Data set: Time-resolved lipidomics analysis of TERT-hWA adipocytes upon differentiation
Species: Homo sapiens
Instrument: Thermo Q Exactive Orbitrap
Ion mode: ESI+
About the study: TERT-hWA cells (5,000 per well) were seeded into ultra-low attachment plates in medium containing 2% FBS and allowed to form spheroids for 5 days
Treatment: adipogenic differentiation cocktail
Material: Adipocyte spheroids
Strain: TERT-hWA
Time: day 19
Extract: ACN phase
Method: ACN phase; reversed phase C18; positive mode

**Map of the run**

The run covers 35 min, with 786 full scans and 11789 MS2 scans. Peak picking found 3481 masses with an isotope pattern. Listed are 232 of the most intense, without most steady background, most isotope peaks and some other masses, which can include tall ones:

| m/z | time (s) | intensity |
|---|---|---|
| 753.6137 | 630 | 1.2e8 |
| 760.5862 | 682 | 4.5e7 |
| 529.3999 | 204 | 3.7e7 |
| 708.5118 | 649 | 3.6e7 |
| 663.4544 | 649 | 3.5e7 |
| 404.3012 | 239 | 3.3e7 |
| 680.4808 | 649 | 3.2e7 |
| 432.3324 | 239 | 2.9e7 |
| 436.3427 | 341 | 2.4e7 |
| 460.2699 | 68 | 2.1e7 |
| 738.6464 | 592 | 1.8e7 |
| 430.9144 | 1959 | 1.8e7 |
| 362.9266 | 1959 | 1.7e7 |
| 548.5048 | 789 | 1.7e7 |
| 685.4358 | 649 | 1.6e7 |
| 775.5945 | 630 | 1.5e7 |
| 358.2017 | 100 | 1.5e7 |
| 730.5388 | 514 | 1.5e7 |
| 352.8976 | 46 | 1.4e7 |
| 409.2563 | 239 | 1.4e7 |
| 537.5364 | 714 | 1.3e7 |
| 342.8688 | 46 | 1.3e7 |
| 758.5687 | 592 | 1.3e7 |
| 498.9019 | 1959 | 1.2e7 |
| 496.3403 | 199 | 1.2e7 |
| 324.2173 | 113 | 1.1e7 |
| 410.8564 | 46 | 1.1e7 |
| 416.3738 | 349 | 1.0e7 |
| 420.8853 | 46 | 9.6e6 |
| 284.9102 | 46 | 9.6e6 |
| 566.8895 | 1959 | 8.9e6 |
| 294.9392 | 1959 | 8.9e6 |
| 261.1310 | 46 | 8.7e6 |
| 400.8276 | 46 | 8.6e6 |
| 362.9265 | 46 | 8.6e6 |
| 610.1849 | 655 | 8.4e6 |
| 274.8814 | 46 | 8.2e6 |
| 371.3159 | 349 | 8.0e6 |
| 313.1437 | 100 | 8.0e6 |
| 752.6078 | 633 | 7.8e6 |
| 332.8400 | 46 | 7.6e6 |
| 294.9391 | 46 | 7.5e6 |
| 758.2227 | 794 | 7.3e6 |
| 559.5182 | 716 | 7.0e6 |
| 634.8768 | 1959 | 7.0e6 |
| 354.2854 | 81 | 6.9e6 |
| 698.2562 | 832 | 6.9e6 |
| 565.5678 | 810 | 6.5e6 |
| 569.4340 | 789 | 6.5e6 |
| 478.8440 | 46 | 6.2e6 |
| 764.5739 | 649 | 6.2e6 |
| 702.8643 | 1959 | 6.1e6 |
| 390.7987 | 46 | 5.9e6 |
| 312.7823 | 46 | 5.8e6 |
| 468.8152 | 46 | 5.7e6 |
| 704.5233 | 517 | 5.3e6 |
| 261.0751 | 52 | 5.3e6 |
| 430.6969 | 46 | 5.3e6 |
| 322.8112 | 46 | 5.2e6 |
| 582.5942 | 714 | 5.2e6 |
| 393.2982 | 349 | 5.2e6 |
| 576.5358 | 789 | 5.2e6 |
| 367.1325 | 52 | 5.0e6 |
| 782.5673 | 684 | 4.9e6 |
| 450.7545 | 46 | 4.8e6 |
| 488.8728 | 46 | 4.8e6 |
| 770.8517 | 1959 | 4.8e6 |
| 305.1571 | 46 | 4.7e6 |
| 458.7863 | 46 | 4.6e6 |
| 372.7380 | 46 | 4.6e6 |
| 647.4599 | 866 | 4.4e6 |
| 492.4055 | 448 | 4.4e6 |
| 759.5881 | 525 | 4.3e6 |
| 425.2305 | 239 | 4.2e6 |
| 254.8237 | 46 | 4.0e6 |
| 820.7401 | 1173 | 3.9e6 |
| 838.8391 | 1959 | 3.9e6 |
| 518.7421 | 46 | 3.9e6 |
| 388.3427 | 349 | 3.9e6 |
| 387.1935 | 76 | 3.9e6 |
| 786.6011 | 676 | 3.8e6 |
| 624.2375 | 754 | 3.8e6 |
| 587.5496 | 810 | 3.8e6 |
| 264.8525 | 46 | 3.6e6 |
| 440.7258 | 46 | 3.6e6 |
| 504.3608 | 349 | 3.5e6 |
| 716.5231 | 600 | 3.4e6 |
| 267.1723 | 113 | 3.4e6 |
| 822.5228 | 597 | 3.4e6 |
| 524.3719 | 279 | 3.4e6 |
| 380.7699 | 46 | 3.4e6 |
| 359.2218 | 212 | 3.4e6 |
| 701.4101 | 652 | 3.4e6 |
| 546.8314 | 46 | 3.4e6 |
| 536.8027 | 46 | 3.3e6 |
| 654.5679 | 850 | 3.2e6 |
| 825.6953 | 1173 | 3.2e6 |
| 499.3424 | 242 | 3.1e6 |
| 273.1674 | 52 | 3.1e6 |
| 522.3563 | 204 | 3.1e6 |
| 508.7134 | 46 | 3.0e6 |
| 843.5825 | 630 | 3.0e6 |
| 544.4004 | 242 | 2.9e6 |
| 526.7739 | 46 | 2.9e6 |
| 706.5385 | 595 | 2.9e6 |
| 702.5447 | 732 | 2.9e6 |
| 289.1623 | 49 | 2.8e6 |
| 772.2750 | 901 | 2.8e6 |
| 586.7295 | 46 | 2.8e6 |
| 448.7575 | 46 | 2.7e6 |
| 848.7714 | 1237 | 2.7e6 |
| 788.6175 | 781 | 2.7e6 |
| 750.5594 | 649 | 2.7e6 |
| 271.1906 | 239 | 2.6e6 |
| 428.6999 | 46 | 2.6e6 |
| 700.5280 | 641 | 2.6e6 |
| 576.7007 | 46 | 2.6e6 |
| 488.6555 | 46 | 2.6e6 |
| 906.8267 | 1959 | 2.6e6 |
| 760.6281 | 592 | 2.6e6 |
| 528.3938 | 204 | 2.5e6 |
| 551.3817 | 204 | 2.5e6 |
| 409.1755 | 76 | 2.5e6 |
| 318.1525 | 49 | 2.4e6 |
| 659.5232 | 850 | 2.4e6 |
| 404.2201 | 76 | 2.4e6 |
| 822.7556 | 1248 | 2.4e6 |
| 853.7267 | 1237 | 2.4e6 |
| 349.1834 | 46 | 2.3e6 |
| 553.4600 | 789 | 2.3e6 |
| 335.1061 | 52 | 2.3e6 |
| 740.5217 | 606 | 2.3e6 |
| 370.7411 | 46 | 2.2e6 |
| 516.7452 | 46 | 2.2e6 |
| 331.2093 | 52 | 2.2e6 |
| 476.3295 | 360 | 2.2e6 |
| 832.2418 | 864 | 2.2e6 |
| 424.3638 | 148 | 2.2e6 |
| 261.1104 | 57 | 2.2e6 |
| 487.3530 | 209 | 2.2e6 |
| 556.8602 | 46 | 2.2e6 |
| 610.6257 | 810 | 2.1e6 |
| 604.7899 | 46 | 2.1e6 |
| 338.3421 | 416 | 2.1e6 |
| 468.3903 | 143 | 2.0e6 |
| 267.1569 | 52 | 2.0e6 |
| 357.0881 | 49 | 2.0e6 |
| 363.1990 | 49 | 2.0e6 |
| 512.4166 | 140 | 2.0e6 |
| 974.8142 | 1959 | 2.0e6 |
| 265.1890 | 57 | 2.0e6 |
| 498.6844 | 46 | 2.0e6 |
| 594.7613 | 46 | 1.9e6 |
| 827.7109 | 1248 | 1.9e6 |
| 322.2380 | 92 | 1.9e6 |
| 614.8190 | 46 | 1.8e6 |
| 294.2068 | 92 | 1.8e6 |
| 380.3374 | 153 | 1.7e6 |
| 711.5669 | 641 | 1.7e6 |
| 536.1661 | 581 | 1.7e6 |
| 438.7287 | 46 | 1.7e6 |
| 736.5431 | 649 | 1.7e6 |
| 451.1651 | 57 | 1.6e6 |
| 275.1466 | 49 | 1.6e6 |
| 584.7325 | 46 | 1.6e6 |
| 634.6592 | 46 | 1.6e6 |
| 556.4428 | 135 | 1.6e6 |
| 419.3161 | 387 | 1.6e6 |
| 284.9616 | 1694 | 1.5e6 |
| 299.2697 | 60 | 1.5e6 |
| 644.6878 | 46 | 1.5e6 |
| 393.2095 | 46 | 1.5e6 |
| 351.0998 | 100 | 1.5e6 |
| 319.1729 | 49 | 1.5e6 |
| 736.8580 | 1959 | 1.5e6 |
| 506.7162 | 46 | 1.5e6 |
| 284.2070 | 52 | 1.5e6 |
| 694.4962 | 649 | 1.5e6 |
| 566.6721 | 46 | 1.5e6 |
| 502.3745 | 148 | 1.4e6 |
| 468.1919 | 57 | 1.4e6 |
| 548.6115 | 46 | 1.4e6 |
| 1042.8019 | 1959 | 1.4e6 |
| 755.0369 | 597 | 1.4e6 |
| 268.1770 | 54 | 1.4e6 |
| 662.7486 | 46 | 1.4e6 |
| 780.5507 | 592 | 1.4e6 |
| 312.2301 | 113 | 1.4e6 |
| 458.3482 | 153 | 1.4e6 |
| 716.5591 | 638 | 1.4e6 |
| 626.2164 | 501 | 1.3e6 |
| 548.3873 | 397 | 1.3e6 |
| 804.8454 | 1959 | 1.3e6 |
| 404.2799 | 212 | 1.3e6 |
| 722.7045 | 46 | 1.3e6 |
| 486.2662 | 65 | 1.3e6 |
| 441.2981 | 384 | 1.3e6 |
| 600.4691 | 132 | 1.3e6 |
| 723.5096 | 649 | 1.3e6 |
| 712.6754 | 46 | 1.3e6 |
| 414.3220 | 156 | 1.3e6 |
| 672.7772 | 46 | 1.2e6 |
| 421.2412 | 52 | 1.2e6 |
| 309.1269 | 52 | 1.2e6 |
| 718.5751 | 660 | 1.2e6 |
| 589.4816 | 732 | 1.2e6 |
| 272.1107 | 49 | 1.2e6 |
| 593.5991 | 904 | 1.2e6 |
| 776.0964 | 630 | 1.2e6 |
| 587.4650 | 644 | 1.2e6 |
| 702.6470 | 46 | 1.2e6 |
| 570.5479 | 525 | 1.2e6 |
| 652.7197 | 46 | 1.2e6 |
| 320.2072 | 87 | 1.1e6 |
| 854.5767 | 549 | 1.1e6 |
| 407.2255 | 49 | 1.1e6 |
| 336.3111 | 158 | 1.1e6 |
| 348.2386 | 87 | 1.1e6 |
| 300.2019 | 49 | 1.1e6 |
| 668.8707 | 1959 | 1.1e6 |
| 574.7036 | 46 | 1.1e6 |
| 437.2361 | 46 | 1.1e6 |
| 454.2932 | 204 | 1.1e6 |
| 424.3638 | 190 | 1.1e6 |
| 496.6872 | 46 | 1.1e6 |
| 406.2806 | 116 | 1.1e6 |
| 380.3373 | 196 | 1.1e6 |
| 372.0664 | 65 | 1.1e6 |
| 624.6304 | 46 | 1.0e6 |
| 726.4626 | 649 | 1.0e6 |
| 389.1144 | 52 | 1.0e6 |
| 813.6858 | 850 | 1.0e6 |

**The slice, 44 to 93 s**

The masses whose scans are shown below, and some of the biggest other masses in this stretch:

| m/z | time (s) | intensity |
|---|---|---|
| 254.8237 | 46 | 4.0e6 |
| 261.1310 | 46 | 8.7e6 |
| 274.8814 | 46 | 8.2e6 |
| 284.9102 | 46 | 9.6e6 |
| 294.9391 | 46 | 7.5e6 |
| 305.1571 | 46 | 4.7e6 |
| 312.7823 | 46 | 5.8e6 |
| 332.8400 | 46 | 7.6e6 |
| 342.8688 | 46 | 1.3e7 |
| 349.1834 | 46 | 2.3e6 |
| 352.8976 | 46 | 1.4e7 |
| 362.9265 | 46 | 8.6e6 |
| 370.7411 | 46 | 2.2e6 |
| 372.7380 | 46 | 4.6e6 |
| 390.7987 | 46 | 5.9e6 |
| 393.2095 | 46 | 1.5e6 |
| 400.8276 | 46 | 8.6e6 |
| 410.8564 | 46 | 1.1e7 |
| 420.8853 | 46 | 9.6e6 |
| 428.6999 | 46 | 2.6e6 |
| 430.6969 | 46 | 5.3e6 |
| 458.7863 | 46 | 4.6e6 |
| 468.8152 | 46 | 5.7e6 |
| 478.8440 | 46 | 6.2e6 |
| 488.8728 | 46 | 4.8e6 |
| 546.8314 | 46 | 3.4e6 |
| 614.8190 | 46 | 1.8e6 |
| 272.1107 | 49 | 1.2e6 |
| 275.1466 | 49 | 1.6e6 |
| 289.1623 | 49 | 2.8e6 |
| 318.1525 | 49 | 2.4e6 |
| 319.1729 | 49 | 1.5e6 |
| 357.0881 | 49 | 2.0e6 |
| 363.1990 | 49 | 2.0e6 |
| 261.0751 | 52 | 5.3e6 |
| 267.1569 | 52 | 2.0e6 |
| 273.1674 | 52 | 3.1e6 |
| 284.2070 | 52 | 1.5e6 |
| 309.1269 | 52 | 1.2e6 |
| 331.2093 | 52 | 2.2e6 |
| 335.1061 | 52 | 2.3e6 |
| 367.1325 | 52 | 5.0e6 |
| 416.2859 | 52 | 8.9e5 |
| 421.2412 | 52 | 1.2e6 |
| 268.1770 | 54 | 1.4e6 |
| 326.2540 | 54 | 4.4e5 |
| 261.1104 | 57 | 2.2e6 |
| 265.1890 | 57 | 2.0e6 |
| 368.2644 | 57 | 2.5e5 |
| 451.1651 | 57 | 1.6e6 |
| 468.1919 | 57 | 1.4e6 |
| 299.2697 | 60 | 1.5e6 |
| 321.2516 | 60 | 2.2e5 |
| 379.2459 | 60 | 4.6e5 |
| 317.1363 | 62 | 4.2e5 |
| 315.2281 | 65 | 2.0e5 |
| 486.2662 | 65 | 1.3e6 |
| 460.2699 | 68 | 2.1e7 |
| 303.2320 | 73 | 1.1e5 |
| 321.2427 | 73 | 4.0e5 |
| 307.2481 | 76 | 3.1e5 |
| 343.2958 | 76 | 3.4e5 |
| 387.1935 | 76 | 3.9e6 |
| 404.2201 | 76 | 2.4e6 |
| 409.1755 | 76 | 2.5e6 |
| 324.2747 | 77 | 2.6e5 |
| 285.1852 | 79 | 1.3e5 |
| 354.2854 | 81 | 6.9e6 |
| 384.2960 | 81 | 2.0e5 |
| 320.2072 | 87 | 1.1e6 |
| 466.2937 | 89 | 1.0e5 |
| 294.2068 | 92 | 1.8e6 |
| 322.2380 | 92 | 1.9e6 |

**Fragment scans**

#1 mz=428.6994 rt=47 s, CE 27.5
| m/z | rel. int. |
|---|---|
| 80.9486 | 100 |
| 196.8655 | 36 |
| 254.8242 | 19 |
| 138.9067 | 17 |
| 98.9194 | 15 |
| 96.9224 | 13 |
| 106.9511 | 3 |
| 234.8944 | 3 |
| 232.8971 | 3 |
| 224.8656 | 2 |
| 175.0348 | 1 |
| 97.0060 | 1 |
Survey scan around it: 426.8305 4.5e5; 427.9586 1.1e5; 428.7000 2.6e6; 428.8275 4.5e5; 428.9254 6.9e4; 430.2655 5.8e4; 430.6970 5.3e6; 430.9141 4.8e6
Likely inorganic or metal-containing ion.

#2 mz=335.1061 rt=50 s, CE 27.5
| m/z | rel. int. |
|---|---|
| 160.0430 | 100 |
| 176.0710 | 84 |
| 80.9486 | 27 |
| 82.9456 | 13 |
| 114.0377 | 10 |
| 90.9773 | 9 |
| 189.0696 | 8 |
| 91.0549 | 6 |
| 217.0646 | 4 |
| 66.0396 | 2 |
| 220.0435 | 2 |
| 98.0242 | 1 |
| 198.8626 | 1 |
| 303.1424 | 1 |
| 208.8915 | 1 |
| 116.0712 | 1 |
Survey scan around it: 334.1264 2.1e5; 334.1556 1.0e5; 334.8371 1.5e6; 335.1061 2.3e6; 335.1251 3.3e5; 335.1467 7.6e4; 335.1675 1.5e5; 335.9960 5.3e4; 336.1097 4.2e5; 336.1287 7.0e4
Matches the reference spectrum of Penicillin G. Formula C16H18N2O4S, ion [M+H]+, structure CC1(C)SC2C(NC(=O)Cc3ccccc3)C(=O)N2C1C(=O)O.
Peak assignments:
m/z 220.0435 C11H10NO2S+
m/z 217.0646 C8H13N2O3S+
m/z 176.0710 C10H10NO2+
m/z 160.0430 C6H10NO2S+
m/z 116.0712 C5H10NO2+
m/z 114.0377 C5H8NS+
m/z 98.0242 C4H4NO2+
m/z 91.0549 C7H7+ benzyl/tropylium

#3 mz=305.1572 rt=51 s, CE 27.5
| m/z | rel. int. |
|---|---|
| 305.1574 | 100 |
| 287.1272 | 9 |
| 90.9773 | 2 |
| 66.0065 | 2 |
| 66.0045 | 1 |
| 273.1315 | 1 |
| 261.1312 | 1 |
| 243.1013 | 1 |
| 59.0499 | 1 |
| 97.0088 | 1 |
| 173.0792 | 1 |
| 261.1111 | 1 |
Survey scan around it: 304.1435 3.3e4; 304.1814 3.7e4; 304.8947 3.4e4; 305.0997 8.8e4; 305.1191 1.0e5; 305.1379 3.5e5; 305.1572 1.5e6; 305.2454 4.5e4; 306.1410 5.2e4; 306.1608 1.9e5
The ion is C12H26NaO7+.

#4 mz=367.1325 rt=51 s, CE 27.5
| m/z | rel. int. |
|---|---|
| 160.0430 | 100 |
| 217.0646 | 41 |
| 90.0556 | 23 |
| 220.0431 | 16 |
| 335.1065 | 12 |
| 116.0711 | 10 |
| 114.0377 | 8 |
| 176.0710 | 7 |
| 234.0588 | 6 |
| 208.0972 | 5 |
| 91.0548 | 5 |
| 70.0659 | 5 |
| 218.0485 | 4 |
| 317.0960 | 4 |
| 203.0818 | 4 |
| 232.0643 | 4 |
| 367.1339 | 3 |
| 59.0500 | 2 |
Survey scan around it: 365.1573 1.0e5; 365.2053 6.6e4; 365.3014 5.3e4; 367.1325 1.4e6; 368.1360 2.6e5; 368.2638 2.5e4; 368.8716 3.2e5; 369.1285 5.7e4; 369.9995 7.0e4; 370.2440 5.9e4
[M+H]+ of C17H22N2O5S, probably COC(=O)C(NC(=O)Cc1ccccc1)C1NC(C(=O)O)C(C)(C)S1.
Candidates for C17H22N2O5S [M+H]+, with the chance of each:
COC(=O)C(NC(=O)Cc1ccccc1)C1NC(C(=O)O)C(C)(C)S1: 72%
something else: 28%
Peak assignments:
m/z 367.1339 C17H23N2O5S+ (precursor)
m/z 335.1065 C16H19N2O4S+ (loss of CH4O)
m/z 317.0960 C16H17N2O3S+
m/z 234.0588 C12H12NO2S+
m/z 220.0431 C11H10NO2S+
m/z 218.0485 C8H12NO4S+
m/z 208.0972 C11H14NO3+
m/z 176.0710 C10H10NO2+
m/z 160.0430 C6H10NO2S+
m/z 116.0711 C5H10NO2+
m/z 114.0377 C5H8NS+
m/z 91.0548 C7H7+ benzyl/tropylium
m/z 90.0556 C3H8NO2+
m/z 70.0659 C4H8N+

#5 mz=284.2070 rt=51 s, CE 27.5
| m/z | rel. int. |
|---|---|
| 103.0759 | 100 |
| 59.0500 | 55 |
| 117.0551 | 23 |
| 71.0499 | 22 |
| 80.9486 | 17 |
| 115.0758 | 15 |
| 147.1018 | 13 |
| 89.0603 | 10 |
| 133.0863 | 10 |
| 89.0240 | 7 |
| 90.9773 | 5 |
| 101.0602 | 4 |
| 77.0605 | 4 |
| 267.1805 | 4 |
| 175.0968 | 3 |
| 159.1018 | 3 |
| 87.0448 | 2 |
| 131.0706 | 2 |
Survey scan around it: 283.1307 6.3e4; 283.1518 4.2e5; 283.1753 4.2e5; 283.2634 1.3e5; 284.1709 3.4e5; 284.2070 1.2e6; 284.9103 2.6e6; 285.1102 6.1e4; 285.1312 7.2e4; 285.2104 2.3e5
Ion C12H30NO6+, likely [M+NH4]+ of C12H26O6; structure open.
Candidates for C12H26O6 [M+NH4]+, with the chance of each:
2,5,8,11,14,17-Hexaoxaoctadecane, COCCOCCOCCOCCOCCOC: 21%
something else: 79%
Peak assignments:
m/z 147.1018 C7H15O3+
m/z 133.0863 C6H13O3+
m/z 117.0551 C5H9O3+
m/z 115.0758 C6H11O2+
m/z 103.0759 C5H11O2+
m/z 101.0602 C5H9O2+
m/z 89.0603 C4H9O2+
m/z 89.0240 C3H5O3+
m/z 71.0499 C4H7O+
m/z 59.0500 C3H7O+

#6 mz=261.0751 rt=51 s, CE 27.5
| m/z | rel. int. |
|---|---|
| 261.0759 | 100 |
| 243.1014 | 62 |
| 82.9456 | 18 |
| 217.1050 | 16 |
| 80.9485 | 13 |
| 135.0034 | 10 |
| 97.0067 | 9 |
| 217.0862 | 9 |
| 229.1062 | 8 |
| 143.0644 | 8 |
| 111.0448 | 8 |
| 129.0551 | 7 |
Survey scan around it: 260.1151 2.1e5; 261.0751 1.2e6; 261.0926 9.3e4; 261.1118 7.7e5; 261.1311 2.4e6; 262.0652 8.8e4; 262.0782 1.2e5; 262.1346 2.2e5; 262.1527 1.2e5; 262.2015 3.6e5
Low-mass fragments fit 129.0551 C6H9O3+, 111.0448 C6H7O2+. The spectrum may be mixed.

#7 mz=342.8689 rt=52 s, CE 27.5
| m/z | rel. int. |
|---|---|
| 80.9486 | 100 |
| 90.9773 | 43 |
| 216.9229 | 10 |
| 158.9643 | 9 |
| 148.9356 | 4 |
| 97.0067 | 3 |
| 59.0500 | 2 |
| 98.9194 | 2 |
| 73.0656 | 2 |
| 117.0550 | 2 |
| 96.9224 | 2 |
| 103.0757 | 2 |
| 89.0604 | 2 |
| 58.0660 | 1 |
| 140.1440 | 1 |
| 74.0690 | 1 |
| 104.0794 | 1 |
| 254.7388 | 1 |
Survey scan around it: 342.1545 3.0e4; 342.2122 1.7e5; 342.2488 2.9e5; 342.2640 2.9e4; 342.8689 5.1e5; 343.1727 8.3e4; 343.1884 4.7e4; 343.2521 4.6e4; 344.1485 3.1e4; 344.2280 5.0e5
Likely inorganic or metal-containing ion.

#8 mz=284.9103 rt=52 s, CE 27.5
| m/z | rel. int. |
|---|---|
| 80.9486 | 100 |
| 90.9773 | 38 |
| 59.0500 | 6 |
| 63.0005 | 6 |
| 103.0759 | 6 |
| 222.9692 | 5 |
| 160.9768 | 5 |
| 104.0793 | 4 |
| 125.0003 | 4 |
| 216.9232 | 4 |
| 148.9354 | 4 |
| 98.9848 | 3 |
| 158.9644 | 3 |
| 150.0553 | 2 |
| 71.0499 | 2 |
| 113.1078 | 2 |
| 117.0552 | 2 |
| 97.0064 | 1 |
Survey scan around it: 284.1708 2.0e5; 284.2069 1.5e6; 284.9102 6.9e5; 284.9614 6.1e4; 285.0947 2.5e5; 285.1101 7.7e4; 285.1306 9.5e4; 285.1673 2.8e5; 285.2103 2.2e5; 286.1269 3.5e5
Likely inorganic or metal-containing ion. This scan alone may not settle the call. The spectrum may be mixed.

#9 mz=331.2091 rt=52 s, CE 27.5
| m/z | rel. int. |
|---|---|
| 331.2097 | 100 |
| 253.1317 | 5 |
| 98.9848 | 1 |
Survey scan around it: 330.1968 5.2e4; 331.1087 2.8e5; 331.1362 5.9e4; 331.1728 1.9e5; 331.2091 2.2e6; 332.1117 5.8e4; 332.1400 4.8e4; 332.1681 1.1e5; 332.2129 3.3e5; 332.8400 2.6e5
The ion is C15H32NaO6+. Another ion of the same compound would help confirm this.

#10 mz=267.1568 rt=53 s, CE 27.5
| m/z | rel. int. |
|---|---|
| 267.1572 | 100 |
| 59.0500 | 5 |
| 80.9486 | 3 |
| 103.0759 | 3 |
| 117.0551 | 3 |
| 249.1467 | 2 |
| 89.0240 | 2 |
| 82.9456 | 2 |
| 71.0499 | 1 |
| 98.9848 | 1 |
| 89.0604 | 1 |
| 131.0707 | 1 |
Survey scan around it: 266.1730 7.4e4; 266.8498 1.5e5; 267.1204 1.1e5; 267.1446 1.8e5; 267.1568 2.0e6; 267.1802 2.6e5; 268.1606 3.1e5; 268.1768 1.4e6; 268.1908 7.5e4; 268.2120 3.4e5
[M+Na]+ of C13H24O4; a weak lead is Brassylic acid, O=C(O)CCCCCCCCCCCC(=O)O or something close to it.
Peak assignments:
m/z 267.1572 C13H24NaO4+ (precursor)
m/z 249.1467 C13H22NaO3+ (loss of H2O)
m/z 131.0707 C6H11O3+
m/z 117.0551 C5H9O3+
m/z 103.0759 C5H11O2+
m/z 89.0604 C4H9O2+
m/z 89.0240 C3H5O3+
m/z 71.0499 C4H7O+
m/z 59.0500 C3H7O+

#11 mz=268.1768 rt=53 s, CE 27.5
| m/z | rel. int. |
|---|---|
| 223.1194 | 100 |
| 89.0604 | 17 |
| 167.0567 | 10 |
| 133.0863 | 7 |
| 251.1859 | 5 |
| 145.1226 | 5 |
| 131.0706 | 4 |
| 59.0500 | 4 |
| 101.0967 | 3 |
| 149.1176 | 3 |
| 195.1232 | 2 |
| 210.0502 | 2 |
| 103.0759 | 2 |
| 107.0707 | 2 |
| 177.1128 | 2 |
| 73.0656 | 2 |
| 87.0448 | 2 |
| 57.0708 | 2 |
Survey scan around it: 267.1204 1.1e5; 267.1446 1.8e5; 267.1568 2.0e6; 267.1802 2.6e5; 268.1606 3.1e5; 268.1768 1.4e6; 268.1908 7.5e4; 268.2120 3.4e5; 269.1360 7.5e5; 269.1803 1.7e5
Best ion formula, uncertain: C11H26NO6+. This scan alone may not settle the call.

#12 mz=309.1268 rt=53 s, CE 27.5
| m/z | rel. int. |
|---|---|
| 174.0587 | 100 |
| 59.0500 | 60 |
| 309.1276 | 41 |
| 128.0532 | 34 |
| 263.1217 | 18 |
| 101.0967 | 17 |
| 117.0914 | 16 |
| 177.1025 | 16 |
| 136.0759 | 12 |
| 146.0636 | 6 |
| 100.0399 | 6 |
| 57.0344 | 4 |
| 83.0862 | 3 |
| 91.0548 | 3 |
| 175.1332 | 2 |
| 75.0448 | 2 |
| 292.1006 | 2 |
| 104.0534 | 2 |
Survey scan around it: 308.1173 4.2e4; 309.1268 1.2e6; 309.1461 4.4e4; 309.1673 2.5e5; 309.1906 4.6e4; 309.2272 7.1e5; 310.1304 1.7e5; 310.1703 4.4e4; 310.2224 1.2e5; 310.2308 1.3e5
[M+H]+ of C15H20N2O3S, probably benzylpenilloic acid, CC1(C)SC(CNC(=O)Cc2ccccc2)NC1C(=O)O.
Candidates for C15H20N2O3S [M+H]+, with the chance of each:
benzylpenilloic acid, CC1(C)SC(CNC(=O)Cc2ccccc2)NC1C(=O)O: 75%
something else: 25%
Peak assignments:
m/z 309.1276 C15H21N2O3S+ (precursor)
m/z 263.1217 C14H19N2OS+ (loss of CH2O2)
m/z 177.1025 C10H13N2O+
m/z 174.0587 C7H12NO2S+
m/z 146.0636 C6H12NOS+
m/z 136.0759 C8H10NO+
m/z 128.0532 C6H10NS+
m/z 117.0914 C6H13O2+
m/z 101.0967 C6H13O+
m/z 100.0399 C4H6NO2+
m/z 59.0500 C3H7O+
m/z 57.0344 C3H5O+

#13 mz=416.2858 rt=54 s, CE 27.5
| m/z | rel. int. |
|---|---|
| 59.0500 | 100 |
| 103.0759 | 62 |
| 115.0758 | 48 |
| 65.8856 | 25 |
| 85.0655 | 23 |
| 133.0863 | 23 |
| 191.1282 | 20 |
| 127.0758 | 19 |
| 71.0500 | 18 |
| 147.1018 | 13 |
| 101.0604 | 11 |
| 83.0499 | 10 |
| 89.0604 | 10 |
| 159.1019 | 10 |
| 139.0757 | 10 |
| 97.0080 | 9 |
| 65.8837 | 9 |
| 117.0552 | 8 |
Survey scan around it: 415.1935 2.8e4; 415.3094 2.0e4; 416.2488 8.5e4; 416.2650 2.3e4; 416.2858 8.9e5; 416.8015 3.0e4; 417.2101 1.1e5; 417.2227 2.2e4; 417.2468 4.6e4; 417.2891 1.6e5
Ion C18H42NO9+, likely [M+NH4]+ of C18H38O9; structure open.
Candidates for C18H38O9 [M+NH4]+, with the chance of each:
COCC(OC)C(OC)C(OC)C(OC)C(OC)C(OC)C(COC)OC (in silico): 11%
COCC(OC)C(OC)C(COC)OC(COC)C(OC)C(COC)OC (in silico): 3%
something else: 86%
Peak assignments:
m/z 191.1282 C9H19O4+
m/z 159.1019 C8H15O3+
m/z 147.1018 C7H15O3+
m/z 139.0757 C8H11O2+
m/z 133.0863 C6H13O3+
m/z 127.0758 C7H11O2+
m/z 117.0552 C5H9O3+
m/z 115.0758 C6H11O2+
m/z 103.0759 C5H11O2+
m/z 101.0604 C5H9O2+
m/z 89.0604 C4H9O2+
m/z 85.0655 C5H9O+
m/z 83.0499 C5H7O+
m/z 71.0500 C4H7O+
m/z 59.0500 C3H7O+

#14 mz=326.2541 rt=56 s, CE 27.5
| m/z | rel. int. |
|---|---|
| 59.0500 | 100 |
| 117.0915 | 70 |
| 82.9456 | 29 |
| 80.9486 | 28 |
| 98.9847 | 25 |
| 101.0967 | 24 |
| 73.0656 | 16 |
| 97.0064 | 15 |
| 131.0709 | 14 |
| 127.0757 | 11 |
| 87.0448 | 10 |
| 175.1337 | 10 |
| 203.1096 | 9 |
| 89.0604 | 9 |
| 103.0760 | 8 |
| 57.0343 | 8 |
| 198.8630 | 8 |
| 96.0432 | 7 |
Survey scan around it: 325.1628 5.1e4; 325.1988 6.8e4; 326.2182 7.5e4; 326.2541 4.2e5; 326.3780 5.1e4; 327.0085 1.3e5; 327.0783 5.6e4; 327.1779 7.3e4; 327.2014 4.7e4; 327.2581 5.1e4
[M+NH4]+ of C15H32O6; best candidate, uncertain: PPG (5), CC(O)COC(C)COC(C)COC(C)COC(C)CO.
Candidates for C15H32O6 [M+NH4]+, with the chance of each:
PPG (5), CC(O)COC(C)COC(C)COC(C)COC(C)CO: 53%
OCCCOCCCOCCCOCCCOCCCO: 19%
something else: 28%
Peak assignments:
m/z 175.1337 C9H19O3+
m/z 131.0709 C6H11O3+
m/z 127.0757 C7H11O2+
m/z 117.0915 C6H13O2+
m/z 103.0760 C5H11O2+
m/z 101.0967 C6H13O+
m/z 89.0604 C4H9O2+
m/z 87.0448 C4H7O2+
m/z 73.0656 C4H9O+
m/z 59.0500 C3H7O+
m/z 57.0343 C3H5O+

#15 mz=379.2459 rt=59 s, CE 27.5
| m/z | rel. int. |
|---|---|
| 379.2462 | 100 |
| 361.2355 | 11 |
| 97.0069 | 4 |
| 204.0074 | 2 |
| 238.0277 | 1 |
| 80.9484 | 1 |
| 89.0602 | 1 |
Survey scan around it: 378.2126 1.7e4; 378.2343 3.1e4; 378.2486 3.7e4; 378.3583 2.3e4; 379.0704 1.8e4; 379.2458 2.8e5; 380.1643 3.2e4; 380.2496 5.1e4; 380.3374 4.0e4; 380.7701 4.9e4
Ion C20H36NaO5+, likely [M+Na]+ of C20H36O5; structure open.
Candidates for C20H36O5 [M+Na]+, with the chance of each:
13,14-dihydro Prostaglandin E1, CCCCCC(O)CCC1C(O)CC(=O)C1CCCCCCC(=O)O: 32%
CCCCCCCC(O)C1C(O)CC(=O)C1CCCCCCC(=O)O: 4%
CCCCC(O)CCCC1C(O)CC(=O)C1CCCCCCC(=O)O: 3%
something else: 61%
Peak assignments:
m/z 379.2462 C20H36NaO5+ (precursor)
m/z 361.2355 C20H34NaO4+ (loss of H2O)

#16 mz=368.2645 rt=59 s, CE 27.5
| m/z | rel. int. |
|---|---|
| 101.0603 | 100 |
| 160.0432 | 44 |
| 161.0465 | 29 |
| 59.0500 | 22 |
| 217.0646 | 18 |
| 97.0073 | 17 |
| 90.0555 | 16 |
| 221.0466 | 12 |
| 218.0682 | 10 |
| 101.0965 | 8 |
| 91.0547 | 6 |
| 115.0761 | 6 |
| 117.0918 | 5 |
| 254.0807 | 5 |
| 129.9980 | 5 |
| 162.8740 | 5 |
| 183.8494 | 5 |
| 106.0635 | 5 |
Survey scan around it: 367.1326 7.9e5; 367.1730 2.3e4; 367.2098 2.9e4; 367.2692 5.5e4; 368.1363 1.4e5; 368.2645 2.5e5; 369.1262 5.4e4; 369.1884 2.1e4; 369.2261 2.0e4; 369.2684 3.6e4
Best ion formula, uncertain: C17H38NO7+. This spectrum alone may not be enough to confirm it.
Peak assignments:
m/z 117.0918 C6H13O2+
m/z 115.0761 C6H11O2+
m/z 101.0965 C6H13O+
m/z 101.0603 C5H9O2+
m/z 91.0547 C7H7+
m/z 59.0500 C3H7O+

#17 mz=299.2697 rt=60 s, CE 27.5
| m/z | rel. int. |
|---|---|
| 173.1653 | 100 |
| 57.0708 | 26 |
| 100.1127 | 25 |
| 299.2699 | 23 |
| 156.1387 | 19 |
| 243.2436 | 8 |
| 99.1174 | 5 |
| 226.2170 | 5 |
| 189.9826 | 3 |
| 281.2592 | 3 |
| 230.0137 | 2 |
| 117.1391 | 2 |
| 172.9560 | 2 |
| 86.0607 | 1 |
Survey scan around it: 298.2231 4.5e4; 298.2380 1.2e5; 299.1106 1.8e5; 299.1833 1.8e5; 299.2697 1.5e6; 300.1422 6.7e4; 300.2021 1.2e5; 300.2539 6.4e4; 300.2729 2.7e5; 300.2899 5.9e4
The ion is C17H35N2O2+.
Peak assignments:
m/z 299.2699 C17H35N2O2+ (precursor)
m/z 243.2436 C14H31N2O+ (loss of C3H4O)
m/z 226.2170 C14H28NO+ (loss of C3H7NO)
m/z 173.1653 C9H21N2O+
m/z 156.1387 C9H18NO+
m/z 100.1127 C6H14N+
m/z 99.1174 C7H15+
m/z 57.0708 C4H9+

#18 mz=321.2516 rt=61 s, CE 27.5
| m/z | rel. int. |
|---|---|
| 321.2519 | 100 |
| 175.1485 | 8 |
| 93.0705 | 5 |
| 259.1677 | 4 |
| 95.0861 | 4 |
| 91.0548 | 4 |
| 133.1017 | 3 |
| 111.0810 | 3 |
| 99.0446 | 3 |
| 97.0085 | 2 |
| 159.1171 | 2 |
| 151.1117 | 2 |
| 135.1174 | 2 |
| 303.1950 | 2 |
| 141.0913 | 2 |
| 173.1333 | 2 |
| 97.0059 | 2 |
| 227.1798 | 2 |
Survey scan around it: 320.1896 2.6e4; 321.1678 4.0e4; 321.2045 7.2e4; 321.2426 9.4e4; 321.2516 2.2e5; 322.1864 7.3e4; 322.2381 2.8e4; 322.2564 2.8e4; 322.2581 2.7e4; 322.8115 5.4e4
Ion C17H34N2NaO2+, likely [M+Na]+ of C17H34N2O2; structure open. Another ion of the same compound would help confirm this.
Peak assignments:
m/z 321.2519 C17H34N2NaO2+ (precursor)
m/z 175.1485 C13H19+
m/z 173.1333 C13H17+
m/z 159.1171 C12H15+
m/z 151.1117 C10H15O+
m/z 141.0913 C8H13O2+
m/z 135.1174 C10H15+
m/z 133.1017 C10H13+
m/z 111.0810 C7H11O+
m/z 99.0446 C5H7O2+
m/z 95.0861 C7H11+
m/z 93.0705 C7H9+
m/z 91.0548 C7H7+

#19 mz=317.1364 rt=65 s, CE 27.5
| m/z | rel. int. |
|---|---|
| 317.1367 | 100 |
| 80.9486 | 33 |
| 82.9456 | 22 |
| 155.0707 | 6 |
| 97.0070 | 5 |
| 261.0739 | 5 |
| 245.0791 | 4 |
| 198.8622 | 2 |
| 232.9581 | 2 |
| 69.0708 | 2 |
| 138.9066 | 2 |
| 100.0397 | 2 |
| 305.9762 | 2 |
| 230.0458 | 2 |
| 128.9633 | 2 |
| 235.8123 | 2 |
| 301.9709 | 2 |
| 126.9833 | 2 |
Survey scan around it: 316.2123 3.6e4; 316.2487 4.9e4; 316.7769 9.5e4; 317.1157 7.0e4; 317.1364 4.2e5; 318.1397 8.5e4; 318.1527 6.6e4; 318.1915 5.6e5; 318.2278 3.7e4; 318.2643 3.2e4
Losses from the precursor: C4H8 to 261.0739. Low-mass fragments fit 155.0707 C8H11O3+, 100.0397 C4H6NO2+.

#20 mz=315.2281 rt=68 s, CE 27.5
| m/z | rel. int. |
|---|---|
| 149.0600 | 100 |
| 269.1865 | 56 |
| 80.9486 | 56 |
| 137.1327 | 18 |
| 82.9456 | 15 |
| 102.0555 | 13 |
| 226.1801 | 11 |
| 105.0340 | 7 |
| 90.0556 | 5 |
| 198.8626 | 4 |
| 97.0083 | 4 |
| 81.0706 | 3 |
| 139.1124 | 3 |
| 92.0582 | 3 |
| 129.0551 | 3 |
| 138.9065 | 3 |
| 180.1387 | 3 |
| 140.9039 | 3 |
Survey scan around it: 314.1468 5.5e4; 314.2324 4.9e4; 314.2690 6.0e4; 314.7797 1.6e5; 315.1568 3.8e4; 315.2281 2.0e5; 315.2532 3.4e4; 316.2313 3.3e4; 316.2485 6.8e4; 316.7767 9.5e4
Best ion formula, uncertain: C16H31N2O4+. The spectrum may be mixed.
Peak assignments:
m/z 269.1865 C14H25N2O3+ (loss of C2H6O)
m/z 226.1801 C13H24NO2+ (loss of C3H7NO2)
m/z 149.0600 C9H9O2+
m/z 137.1327 C10H17+
m/z 105.0340 C7H5O+
m/z 102.0555 C4H8NO2+
m/z 90.0556 C3H8NO2+

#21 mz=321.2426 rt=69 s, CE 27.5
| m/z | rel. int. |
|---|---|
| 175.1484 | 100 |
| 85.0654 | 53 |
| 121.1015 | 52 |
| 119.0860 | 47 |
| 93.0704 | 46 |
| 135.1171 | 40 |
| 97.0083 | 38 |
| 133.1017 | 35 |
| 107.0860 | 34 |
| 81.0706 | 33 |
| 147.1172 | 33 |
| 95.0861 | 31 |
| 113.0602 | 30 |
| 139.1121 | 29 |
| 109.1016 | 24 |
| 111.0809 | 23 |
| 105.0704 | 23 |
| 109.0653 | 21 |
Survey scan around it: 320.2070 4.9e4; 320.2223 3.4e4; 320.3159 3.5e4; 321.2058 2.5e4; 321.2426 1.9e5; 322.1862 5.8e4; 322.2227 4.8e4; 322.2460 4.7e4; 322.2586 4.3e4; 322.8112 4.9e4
The ion is C20H33O3+.
Peak assignments:
m/z 175.1484 C13H19+
m/z 147.1172 C11H15+
m/z 139.1121 C9H15O+
m/z 135.1171 C10H15+
m/z 133.1017 C10H13+
m/z 121.1015 C9H13+
m/z 119.0860 C9H11+
m/z 113.0602 C6H9O2+
m/z 111.0809 C7H11O+
m/z 109.1016 C8H13+
m/z 109.0653 C7H9O+
m/z 107.0860 C8H11+
m/z 105.0704 C8H9+
m/z 95.0861 C7H11+
m/z 93.0704 C7H9+
m/z 85.0654 C5H9O+
m/z 81.0706 C6H9+

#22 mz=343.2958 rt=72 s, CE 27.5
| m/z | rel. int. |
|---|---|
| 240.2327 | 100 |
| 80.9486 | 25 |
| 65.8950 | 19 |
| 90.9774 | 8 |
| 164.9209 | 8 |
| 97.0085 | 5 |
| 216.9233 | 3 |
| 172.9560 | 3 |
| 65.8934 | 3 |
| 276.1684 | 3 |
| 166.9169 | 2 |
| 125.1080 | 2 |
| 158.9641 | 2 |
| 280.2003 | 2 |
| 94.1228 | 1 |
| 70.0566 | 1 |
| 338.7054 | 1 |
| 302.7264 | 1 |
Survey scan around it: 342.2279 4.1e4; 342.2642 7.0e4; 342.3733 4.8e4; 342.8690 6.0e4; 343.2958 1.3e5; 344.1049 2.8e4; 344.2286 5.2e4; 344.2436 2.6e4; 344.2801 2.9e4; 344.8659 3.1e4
The ion is C19H39N2O3+. This scan alone may not settle the call. The spectrum may be mixed.
Peak assignments:
m/z 240.2327 C15H30NO+

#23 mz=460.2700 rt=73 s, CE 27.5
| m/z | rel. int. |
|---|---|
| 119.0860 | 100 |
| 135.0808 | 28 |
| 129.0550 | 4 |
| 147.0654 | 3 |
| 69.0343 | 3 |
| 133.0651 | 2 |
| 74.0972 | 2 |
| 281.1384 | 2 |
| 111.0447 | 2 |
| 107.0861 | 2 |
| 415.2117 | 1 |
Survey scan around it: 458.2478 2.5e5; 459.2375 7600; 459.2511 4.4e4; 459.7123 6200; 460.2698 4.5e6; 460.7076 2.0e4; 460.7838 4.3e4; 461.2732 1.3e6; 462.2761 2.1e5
The ion is best explained as C26H38NO6+.
Peak assignments:
m/z 135.0808 C9H11O+
m/z 129.0550 C6H9O3+
m/z 119.0860 C9H11+

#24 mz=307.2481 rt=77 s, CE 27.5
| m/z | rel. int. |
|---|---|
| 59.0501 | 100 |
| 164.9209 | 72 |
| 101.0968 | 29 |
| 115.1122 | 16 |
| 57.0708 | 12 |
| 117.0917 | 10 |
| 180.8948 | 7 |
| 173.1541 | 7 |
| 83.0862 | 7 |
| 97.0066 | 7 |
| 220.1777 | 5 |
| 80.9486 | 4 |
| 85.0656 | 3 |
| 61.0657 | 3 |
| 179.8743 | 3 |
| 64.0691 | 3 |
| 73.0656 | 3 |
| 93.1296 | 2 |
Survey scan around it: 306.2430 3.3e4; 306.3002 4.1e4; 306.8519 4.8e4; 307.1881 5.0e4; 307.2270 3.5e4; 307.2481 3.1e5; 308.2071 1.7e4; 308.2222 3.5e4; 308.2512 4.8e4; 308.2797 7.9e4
Ion C16H35O5+, likely [M+H]+ of C16H34O5; structure open. Class: Organooxygen compounds.
Candidates for C16H34O5 [M+H]+, with the chance of each:
CCCCOCC(C)OCC(C)OCC(C)OCC(C)O: 16%
3-[3-[3-(3-butoxypropoxy)propoxy]propoxy]propan-1-ol, CCCCOCCCOCCCOCCCOCCCO: 15%
2-[2-[2-(2-butoxypropoxy)propoxy]propoxy]propan-1-ol, CCCCOC(C)COC(C)COC(C)COC(C)CO: 4%
something else: 65%
Peak assignments:
m/z 173.1541 C10H21O2+
m/z 117.0917 C6H13O2+
m/z 115.1122 C7H15O+
m/z 101.0968 C6H13O+
m/z 83.0862 C6H11+
m/z 59.0501 C3H7O+
m/z 57.0708 C4H9+

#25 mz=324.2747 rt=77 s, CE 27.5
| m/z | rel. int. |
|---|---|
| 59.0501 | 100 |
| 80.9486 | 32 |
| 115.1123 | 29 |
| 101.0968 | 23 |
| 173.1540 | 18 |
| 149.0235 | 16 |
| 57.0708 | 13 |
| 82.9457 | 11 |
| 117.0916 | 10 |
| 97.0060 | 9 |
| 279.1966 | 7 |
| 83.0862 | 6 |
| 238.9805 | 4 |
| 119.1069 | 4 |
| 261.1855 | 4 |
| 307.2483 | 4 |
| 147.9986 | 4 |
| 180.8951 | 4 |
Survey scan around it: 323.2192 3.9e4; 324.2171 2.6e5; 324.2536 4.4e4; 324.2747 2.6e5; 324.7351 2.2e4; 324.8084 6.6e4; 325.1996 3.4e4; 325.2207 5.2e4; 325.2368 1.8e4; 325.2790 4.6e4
Ion C16H38NO5+, likely [M+NH4]+ of C16H34O5; structure open. Class: Organooxygen compounds.
Candidates for C16H34O5 [M+NH4]+, with the chance of each:
3-[3-[3-(3-butoxypropoxy)propoxy]propoxy]propan-1-ol, CCCCOCCCOCCCOCCCOCCCO: 34%
CCCCOCC(C)OCC(C)OCC(C)OCC(C)O: 21%
2-[2-[2-(2-butoxypropoxy)propoxy]propoxy]propan-1-ol, CCCCOC(C)COC(C)COC(C)COC(C)CO: 4%
something else: 41%
Peak assignments:
m/z 173.1540 C10H21O2+
m/z 117.0916 C6H13O2+
m/z 115.1123 C7H15O+
m/z 101.0968 C6H13O+
m/z 83.0862 C6H11+
m/z 59.0501 C3H7O+
m/z 57.0708 C4H9+

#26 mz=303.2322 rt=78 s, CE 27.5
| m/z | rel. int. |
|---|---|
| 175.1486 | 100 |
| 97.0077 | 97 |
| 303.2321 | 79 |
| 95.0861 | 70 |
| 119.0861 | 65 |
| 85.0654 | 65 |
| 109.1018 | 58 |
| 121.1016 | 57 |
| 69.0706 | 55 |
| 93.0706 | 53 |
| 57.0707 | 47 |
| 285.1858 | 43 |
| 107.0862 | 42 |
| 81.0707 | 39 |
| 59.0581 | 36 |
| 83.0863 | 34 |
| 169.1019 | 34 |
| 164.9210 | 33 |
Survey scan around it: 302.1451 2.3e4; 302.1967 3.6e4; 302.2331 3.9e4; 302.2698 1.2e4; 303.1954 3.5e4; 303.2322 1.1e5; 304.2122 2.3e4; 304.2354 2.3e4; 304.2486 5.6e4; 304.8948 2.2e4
The ion is C20H31O2+.
Candidates for C20H30O2 [M+H]+, with the chance of each:
peretinoin, CC(C)=CCCC(C)=CCCC(C)=CC=CC(C)=CC(=O)O: 19%
3,7,11,15-tetramethylhexadeca-2,4,6,10,13-pentaenoic acid, CC(C=CC=C(C)CCC=C(C)CC=CC(C)C)=CC(=O)O: 5%
something else: 76%
Peak assignments:
m/z 303.2321 C20H31O2+ (precursor)
m/z 175.1486 C13H19+
m/z 121.1016 C9H13+
m/z 119.0861 C9H11+
m/z 109.1018 C8H13+
m/z 107.0862 C8H11+
m/z 95.0861 C7H11+
m/z 93.0706 C7H9+
m/z 85.0654 C5H9O+
m/z 83.0863 C6H11+
m/z 81.0707 C6H9+
m/z 69.0706 C5H9+
m/z 57.0707 C4H9+

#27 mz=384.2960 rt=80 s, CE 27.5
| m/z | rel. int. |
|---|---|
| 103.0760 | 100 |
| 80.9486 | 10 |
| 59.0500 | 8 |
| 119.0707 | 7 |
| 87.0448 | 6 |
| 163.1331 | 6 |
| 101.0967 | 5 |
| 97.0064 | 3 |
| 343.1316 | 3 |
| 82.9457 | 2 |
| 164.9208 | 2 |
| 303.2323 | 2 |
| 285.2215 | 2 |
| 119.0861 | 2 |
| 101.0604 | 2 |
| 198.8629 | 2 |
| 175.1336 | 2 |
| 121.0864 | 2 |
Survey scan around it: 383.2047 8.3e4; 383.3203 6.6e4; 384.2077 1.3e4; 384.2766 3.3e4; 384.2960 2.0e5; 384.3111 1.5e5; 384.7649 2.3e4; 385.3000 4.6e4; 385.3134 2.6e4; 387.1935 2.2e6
Ion C18H42NO7+, likely [M+NH4]+ of C18H38O7; structure open.
Candidates for C18H38O7 [M+NH4]+, with the chance of each:
CCCCOCCOCCOCOCOCCOCCOCCCC (in silico): 21%
something else: 79%
Peak assignments:
m/z 163.1331 C8H19O3+
m/z 119.0707 C5H11O3+
m/z 103.0760 C5H11O2+
m/z 101.0967 C6H13O+
m/z 87.0448 C4H7O2+
m/z 59.0500 C3H7O+

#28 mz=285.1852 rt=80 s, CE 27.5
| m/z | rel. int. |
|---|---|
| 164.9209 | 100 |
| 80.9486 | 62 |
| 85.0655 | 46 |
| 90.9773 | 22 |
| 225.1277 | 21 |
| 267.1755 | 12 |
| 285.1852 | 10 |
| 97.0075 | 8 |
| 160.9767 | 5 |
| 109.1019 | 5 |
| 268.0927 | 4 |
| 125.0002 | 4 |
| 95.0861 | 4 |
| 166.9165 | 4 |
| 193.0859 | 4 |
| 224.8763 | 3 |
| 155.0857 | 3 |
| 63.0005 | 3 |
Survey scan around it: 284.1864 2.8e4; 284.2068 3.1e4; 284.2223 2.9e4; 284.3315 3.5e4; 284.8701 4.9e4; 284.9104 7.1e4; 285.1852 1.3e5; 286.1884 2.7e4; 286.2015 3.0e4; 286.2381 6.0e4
Low-mass fragments fit 109.1019 C8H13+. The spectrum may be mixed.

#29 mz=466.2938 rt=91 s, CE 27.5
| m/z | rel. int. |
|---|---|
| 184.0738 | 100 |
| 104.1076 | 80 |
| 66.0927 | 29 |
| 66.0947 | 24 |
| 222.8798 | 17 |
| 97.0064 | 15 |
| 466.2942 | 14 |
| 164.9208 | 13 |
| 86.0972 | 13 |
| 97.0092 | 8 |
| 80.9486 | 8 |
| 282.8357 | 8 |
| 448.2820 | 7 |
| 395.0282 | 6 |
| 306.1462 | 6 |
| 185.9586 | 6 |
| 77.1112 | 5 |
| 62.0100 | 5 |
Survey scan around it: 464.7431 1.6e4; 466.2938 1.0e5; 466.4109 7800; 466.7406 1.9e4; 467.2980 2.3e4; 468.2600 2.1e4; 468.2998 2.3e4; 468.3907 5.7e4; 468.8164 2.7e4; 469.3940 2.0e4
Lipid: LPC 14:1 (C22H44NO7P, [M+H]+). Double-bond position and branching are not determined.
Peak assignments:
m/z 466.2942 C22H45NO7P+ (precursor)
m/z 184.0738 C5H15NO4P+
m/z 104.1076 C5H14NO+
m/z 86.0972 C5H12N+

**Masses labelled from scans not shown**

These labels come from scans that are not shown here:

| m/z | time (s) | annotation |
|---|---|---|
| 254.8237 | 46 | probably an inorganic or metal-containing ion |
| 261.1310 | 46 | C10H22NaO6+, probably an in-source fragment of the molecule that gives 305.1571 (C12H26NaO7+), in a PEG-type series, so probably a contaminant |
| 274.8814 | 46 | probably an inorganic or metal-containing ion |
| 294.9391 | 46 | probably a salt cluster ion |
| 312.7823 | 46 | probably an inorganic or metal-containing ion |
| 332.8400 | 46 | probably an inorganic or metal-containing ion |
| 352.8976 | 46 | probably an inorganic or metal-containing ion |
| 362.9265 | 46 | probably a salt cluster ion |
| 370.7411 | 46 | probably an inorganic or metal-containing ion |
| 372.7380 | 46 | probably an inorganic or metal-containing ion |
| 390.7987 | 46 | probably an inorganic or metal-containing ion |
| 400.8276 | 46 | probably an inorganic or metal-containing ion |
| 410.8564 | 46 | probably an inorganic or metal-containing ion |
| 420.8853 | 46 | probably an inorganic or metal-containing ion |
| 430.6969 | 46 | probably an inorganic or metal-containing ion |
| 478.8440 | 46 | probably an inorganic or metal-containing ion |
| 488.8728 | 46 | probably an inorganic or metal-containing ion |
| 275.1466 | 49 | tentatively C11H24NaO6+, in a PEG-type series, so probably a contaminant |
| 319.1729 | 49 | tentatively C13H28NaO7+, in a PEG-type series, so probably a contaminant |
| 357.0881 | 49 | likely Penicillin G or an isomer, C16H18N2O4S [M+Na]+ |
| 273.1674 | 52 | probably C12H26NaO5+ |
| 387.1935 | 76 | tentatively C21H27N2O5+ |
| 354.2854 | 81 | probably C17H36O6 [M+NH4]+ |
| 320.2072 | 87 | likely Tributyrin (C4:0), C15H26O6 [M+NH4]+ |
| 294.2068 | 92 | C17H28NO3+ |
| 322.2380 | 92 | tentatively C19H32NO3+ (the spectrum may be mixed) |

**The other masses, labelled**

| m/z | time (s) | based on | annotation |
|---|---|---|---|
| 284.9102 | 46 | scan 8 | probably an inorganic or metal-containing ion |
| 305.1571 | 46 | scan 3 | probably C12H26NaO7+, in a PEG-type series, so probably a contaminant |
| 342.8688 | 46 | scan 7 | probably an inorganic or metal-containing ion |
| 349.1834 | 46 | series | likely a PEG-type polymer or detergent, in a series with steps of C2H4O |
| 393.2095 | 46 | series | likely a PEG-type polymer or detergent, in a series with steps of C2H4O |
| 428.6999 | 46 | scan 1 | probably an inorganic or metal-containing ion |
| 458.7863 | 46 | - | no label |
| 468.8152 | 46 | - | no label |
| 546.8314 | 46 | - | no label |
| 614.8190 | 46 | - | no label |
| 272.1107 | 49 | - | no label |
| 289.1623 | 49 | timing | probably [M+Na]+ of the molecule that gives 284.2070 (C12H26O6), in a PEG-type series, so probably a contaminant |
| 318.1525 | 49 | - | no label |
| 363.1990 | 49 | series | likely a PEG-type polymer or detergent, in a series with steps of C2H4O |
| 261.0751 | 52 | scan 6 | no label |
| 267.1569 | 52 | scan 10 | tentatively Brassylic acid or an isomer, C13H24O4 [M+Na]+, usually a lab contaminant |
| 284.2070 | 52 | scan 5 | probably C12H26O6 [M+NH4]+, in a PEG-type series, so probably a contaminant |
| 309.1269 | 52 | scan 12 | likely benzylpenilloic acid, C15H20N2O3S [M+H]+ |
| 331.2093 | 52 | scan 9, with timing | probably [M+Na]+ of the molecule that gives 326.2540 (tentatively PPG (5)), usually a lab contaminant |
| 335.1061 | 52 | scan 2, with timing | putatively Penicillin G, C16H18N2O4S [M+H]+, though it may just be an in-source fragment of the molecule that gives 367.1325 (C17H22N2O5S) |
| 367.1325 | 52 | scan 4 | likely COC(=O)C(NC(=O)Cc1ccccc1)C1NC(C(=O)O)C(C)(C)S1, C17H22N2O5S [M+H]+ |
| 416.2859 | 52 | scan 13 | probably C18H38O9 [M+NH4]+, in a PEG-type series, so probably a contaminant |
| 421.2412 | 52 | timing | probably [M+Na]+ of the molecule that gives 416.2859 (C18H38O9), in a PEG-type series, so probably a contaminant |
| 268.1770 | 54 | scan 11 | tentatively C11H26NO6+, in a PEG-type series, so probably a contaminant |
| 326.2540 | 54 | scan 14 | tentatively PPG (5), C15H32O6 [M+NH4]+, usually a lab contaminant |
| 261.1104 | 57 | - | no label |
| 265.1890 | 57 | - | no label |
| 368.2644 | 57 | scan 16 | tentatively C17H38NO7+ |
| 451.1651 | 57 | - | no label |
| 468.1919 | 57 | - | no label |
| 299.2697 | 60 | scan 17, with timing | probably [M+H]+ of the molecule that gives 321.2516 (C17H34N2O2) |
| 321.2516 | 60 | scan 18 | probably C17H34N2O2 [M+Na]+ |
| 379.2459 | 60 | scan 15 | probably C20H36O5 [M+Na]+ |
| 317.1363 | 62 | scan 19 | no label |
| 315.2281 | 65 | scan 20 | tentatively C16H31N2O4+ (the spectrum may be mixed) |
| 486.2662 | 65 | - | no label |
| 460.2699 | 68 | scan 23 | C26H38NO6+ |
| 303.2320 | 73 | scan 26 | C20H31O2+ |
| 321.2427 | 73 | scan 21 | C20H33O3+ |
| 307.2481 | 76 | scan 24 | probably C16H34O5 [M+H]+ |
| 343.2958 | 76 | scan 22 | probably C19H39N2O3+ (the spectrum may be mixed) |
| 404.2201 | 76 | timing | probably [M+NH4]+ of the molecule that gives 387.1935 (tentatively C21H26N2O5) |
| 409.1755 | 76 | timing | probably [M+Na]+ of the molecule that gives 387.1935 (tentatively C21H26N2O5) |
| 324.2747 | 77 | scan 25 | probably C16H34O5 [M+NH4]+ |
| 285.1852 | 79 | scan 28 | no label |
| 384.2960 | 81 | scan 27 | probably C18H38O7 [M+NH4]+ |
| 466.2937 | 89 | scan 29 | LPC 14:1, C22H44NO7P [M+H]+ |

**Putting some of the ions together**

- At 52 s, 2 masses probably come from one molecule, C12H26O6, in a PEG-type series, so probably a contaminant: 284.2070 [M+NH4]+ and 289.1623 [M+Na]+.
- At 52 s, 2 masses probably come from one molecule, C18H38O9, in a PEG-type series, so probably a contaminant: 416.2859 [M+NH4]+ and 421.2412 [M+Na]+.
- At 54 s, 2 masses probably come from one molecule, tentatively PPG (5) (C15H32O6), usually a lab contaminant: 326.2540 [M+NH4]+ and 331.2093 [M+Na]+.
- At 60 s, 2 masses probably come from one molecule, C17H34N2O2: 321.2516 [M+Na]+ and 299.2697 [M+H]+.
- At 76 s, 3 masses probably come from one molecule, C21H26N2O5: 387.1935 [M+H]+, 409.1755 [M+Na]+ and 404.2201 [M+NH4]+.